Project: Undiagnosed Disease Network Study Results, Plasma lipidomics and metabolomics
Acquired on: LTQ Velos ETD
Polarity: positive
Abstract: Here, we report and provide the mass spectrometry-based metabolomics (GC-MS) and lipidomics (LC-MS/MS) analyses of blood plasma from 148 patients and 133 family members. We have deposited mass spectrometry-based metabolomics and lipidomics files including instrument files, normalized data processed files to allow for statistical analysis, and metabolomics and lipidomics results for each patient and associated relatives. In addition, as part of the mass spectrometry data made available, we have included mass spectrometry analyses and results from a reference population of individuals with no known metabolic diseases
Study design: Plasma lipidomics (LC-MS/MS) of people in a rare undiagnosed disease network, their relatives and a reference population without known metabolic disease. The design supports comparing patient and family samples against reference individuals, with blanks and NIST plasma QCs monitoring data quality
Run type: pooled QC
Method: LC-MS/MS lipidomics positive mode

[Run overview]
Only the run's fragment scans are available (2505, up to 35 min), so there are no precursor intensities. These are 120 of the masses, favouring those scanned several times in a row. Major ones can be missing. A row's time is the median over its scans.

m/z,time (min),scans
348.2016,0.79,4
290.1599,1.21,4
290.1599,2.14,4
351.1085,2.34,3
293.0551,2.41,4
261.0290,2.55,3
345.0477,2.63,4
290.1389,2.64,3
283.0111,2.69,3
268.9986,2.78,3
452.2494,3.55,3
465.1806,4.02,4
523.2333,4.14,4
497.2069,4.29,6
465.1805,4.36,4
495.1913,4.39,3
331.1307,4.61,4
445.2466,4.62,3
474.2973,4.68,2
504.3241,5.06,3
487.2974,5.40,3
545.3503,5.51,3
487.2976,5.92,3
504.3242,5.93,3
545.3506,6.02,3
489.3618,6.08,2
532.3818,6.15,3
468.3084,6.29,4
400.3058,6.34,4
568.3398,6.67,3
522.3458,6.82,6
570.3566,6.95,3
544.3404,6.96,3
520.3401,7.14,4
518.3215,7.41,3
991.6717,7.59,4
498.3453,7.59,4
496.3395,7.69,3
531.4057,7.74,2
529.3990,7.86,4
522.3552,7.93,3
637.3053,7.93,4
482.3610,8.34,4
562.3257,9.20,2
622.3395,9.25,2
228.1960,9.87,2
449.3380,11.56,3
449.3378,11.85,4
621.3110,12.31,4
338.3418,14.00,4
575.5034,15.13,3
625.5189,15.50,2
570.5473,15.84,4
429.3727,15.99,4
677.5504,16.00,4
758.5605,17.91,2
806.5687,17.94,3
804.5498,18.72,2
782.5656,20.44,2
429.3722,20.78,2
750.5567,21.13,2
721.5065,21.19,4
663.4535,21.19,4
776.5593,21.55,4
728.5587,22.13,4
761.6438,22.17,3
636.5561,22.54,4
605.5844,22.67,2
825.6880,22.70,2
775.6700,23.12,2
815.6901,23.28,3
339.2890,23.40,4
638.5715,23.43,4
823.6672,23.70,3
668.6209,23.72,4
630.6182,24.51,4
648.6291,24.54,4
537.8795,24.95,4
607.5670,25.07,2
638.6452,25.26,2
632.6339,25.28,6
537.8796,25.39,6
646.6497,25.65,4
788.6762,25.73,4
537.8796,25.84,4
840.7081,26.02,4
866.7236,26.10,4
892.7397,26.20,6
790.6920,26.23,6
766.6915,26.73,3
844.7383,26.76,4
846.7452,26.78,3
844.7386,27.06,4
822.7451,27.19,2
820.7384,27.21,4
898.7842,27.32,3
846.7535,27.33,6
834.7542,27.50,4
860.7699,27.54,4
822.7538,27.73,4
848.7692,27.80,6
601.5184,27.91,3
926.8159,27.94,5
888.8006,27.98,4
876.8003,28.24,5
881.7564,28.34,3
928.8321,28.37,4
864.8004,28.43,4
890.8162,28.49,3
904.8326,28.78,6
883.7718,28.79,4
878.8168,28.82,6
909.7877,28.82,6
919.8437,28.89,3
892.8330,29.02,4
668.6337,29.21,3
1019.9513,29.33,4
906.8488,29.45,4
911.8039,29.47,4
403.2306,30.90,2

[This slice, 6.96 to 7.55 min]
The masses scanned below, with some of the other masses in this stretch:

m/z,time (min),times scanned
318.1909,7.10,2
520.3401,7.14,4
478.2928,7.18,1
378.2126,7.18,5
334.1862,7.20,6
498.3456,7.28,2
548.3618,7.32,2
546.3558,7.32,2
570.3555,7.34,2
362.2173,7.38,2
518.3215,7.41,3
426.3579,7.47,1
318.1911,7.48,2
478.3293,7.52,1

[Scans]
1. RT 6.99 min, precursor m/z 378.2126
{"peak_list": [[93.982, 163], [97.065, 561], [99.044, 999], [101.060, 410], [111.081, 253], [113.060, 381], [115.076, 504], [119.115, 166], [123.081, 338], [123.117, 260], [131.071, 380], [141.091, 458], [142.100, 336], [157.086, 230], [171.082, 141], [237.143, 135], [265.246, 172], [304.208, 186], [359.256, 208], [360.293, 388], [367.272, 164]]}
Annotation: Ion formula probably C17H32NO8+. A better scan would help confirm this.
Peak formulas, by exact mass:
171.082 = C12H11O+
157.086 = C8H13O3+
141.091 = C8H13O2+
131.071 = C6H11O3+
123.117 = C9H15+
123.081 = C8H11O+
115.076 = C6H11O2+
113.060 = C6H9O2+
111.081 = C7H11O+
101.060 = C5H9O2+
99.044 = C5H7O2+
97.065 = C6H9O+

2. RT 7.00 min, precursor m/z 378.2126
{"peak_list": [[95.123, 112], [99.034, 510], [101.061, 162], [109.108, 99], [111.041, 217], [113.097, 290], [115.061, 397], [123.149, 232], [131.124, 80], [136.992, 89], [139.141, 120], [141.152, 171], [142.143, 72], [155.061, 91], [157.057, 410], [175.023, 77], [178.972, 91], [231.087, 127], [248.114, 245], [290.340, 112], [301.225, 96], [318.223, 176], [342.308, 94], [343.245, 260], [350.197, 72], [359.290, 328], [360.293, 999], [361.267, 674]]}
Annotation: Ion formula probably C17H32NO8+. A better scan would help confirm this.

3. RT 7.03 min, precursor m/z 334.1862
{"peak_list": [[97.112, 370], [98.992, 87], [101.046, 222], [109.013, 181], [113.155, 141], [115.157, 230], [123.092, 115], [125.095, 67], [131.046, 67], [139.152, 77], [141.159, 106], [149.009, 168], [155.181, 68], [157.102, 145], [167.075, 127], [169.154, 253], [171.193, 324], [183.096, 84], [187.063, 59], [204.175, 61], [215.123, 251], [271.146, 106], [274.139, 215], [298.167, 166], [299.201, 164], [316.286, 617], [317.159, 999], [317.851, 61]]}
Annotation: Ion formula C15H28NO7+; adduct and structure open. A better scan would help confirm this.

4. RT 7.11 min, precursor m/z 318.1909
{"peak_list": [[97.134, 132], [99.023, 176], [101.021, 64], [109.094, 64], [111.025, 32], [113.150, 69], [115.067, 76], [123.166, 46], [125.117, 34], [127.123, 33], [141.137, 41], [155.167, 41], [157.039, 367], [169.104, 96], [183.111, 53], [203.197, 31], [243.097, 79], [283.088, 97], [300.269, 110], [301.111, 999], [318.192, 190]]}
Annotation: Ion formula C15H28NO6+; adduct and structure open. A better scan would help confirm this. Some main peaks are unassigned, so the spectrum may be mixed.

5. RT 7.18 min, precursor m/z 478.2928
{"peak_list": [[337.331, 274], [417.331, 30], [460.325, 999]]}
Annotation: Ion formula C23H45NO7P+; adduct and structure open. A better scan would help confirm this. Some main peaks are unassigned, so the spectrum may be mixed.

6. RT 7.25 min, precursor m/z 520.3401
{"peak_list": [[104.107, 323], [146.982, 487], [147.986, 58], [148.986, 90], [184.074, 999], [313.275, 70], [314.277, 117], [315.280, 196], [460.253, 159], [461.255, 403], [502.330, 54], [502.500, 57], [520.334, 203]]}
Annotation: A weak lead: LPC 18:2, C26H50NO7P, [M+H]+.
Peak formulas, by exact mass:
502.330 = C26H49NO6P+ loss of H2O
313.275 = C19H37O3+
184.074 = C5H15NO4P+
104.107 = C5H14NO+

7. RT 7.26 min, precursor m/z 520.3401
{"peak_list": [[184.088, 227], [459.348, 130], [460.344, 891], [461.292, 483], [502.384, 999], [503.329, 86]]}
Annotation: Ion formula probably C26H51NO7P+. A better scan would help confirm this.

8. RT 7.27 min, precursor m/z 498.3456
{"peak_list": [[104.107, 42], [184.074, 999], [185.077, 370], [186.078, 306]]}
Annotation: Ion formula probably C24H51NO7P+. What was isolated is the M+2 isotope of that ion.

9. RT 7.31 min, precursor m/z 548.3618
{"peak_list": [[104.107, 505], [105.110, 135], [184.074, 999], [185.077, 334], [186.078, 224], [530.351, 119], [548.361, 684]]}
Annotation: A weak lead: LPC 20:3, C28H52NO7P, [M+H]+. What was isolated is the M+2 isotope of that ion.

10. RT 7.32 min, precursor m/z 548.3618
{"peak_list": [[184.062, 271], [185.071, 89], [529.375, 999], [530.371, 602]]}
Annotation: Ion formula probably C28H53NO7P+. What was isolated is the M+2 isotope of that ion.

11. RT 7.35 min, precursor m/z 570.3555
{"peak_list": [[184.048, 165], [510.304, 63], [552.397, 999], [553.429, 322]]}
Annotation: Ion formula probably C30H53NO7P+. A better scan would help confirm this. Some main peaks are unassigned, so the spectrum may be mixed.

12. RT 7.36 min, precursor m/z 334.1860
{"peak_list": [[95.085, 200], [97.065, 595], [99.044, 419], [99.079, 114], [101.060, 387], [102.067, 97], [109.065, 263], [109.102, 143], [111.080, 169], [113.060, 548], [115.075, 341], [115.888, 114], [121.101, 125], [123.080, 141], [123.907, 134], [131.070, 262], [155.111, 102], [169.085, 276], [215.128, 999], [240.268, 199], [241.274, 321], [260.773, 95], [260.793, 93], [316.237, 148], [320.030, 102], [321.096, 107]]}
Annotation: Ion C15H28NO7+, likely [M+NH4]+ of C15H24O7; structure open. A better scan would help confirm this.
Peak formulas, by exact mass:
215.128 = C11H19O4+ loss of C4H9NO3
169.085 = C9H13O3+ loss of C6H15NO4
131.070 = C6H11O3+
123.080 = C8H11O+
121.101 = C9H13+
115.075 = C6H11O2+
113.060 = C6H9O2+
111.080 = C7H11O+
109.102 = C8H13+
109.065 = C7H9O+
101.060 = C5H9O2+
99.044 = C5H7O2+
97.065 = C6H9O+
95.085 = C7H11+

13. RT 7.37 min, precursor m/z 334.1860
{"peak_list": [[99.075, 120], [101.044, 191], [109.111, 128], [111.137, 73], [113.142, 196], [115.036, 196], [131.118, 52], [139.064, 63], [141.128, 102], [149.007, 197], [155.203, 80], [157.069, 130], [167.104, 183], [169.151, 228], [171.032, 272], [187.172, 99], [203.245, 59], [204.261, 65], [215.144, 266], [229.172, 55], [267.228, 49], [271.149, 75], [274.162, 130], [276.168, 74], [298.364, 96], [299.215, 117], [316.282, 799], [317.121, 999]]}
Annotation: Ion formula C15H28NO7+; adduct and structure open. A better scan would help confirm this.

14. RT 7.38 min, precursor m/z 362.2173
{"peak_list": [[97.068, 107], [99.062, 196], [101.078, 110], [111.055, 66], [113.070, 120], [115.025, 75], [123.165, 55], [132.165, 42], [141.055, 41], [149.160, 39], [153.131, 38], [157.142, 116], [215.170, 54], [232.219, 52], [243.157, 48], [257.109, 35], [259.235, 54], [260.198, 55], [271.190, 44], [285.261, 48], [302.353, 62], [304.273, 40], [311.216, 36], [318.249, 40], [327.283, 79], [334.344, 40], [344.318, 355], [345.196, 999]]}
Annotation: Ion formula C17H32NO7+; adduct and structure open. A better scan would help confirm this.

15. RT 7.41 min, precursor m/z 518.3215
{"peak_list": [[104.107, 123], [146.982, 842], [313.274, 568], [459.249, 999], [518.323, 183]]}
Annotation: A weak lead: LPC 16:0, C24H50NO7P, [M+Na]+.
Peak formulas, by exact mass:
518.323 = precursor
459.249 = C21H41NaO7P+ loss of C3H9N
313.274 = C19H37O3+
146.982 = C2H5NaO4P+
104.107 = C5H14NO+

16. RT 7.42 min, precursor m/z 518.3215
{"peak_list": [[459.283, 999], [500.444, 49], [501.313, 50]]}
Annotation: Ion formula probably C24H50NNaO7P+. A better scan would help confirm this.

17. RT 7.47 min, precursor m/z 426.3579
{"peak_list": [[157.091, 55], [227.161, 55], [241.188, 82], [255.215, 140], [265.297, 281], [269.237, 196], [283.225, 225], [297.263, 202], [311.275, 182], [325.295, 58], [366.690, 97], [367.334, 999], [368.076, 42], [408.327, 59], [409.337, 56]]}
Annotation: Ion formula probably C25H48NO4+. A better scan would help confirm this.

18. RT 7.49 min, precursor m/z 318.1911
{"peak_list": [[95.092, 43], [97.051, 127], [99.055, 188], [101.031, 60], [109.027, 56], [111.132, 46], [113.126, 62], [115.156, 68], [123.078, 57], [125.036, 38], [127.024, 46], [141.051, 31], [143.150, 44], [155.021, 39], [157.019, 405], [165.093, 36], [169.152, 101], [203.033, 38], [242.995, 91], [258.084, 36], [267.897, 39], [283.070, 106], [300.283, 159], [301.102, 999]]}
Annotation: Ion formula C15H28NO6+; adduct and structure open. A better scan would help confirm this. Some main peaks are unassigned, so the spectrum may be mixed.

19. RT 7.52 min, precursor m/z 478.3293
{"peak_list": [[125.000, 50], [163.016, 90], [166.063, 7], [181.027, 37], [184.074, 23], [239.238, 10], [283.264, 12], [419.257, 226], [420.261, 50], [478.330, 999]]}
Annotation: Likely the lipid LPC O-16:2 (C24H48NO6P, [M+H]+).
Peak formulas, by exact mass:
478.330 = precursor
419.257 = C21H40O6P+ loss of C3H9N
283.264 = C18H35O2+ loss of C6H14NO4P
239.238 = C16H31O+
184.074 = C5H15NO4P+
181.027 = C5H10O5P+
163.016 = C5H8O4P+
125.000 = C2H6O4P+

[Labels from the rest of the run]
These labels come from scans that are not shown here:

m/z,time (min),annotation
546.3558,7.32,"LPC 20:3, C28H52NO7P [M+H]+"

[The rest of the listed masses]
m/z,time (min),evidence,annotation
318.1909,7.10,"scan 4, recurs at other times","probably C15H28NO6+ (the spectrum may be mixed) (perhaps background, or a peak's tail)"
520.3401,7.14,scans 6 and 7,"tentatively LPC 18:2, C26H50NO7P [M+H]+"
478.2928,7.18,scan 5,probably C23H45NO7P+ (the spectrum may be mixed)
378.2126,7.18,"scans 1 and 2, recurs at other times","tentatively C17H32NO8+ (perhaps background, or a peak's tail)"
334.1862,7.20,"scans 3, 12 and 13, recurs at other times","probably C15H24O7 [M+NH4]+ (perhaps background, or a peak's tail)"
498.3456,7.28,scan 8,perhaps an isotope peak of C24H51NO7P+
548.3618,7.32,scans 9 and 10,perhaps an isotope peak of C28H53NO7P+
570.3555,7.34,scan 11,tentatively C30H53NO7P+ (the spectrum may be mixed)
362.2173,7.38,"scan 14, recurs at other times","probably C17H32NO7+ (perhaps background, or a peak's tail)"
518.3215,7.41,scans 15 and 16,"tentatively LPC 16:0, C24H50NO7P [M+Na]+"
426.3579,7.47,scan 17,tentatively C25H48NO4+
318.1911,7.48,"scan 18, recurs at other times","probably C15H28NO6+ (the spectrum may be mixed) (perhaps background, or a peak's tail)"
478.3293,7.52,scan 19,"likely LPC O-16:2, C24H48NO6P [M+H]+"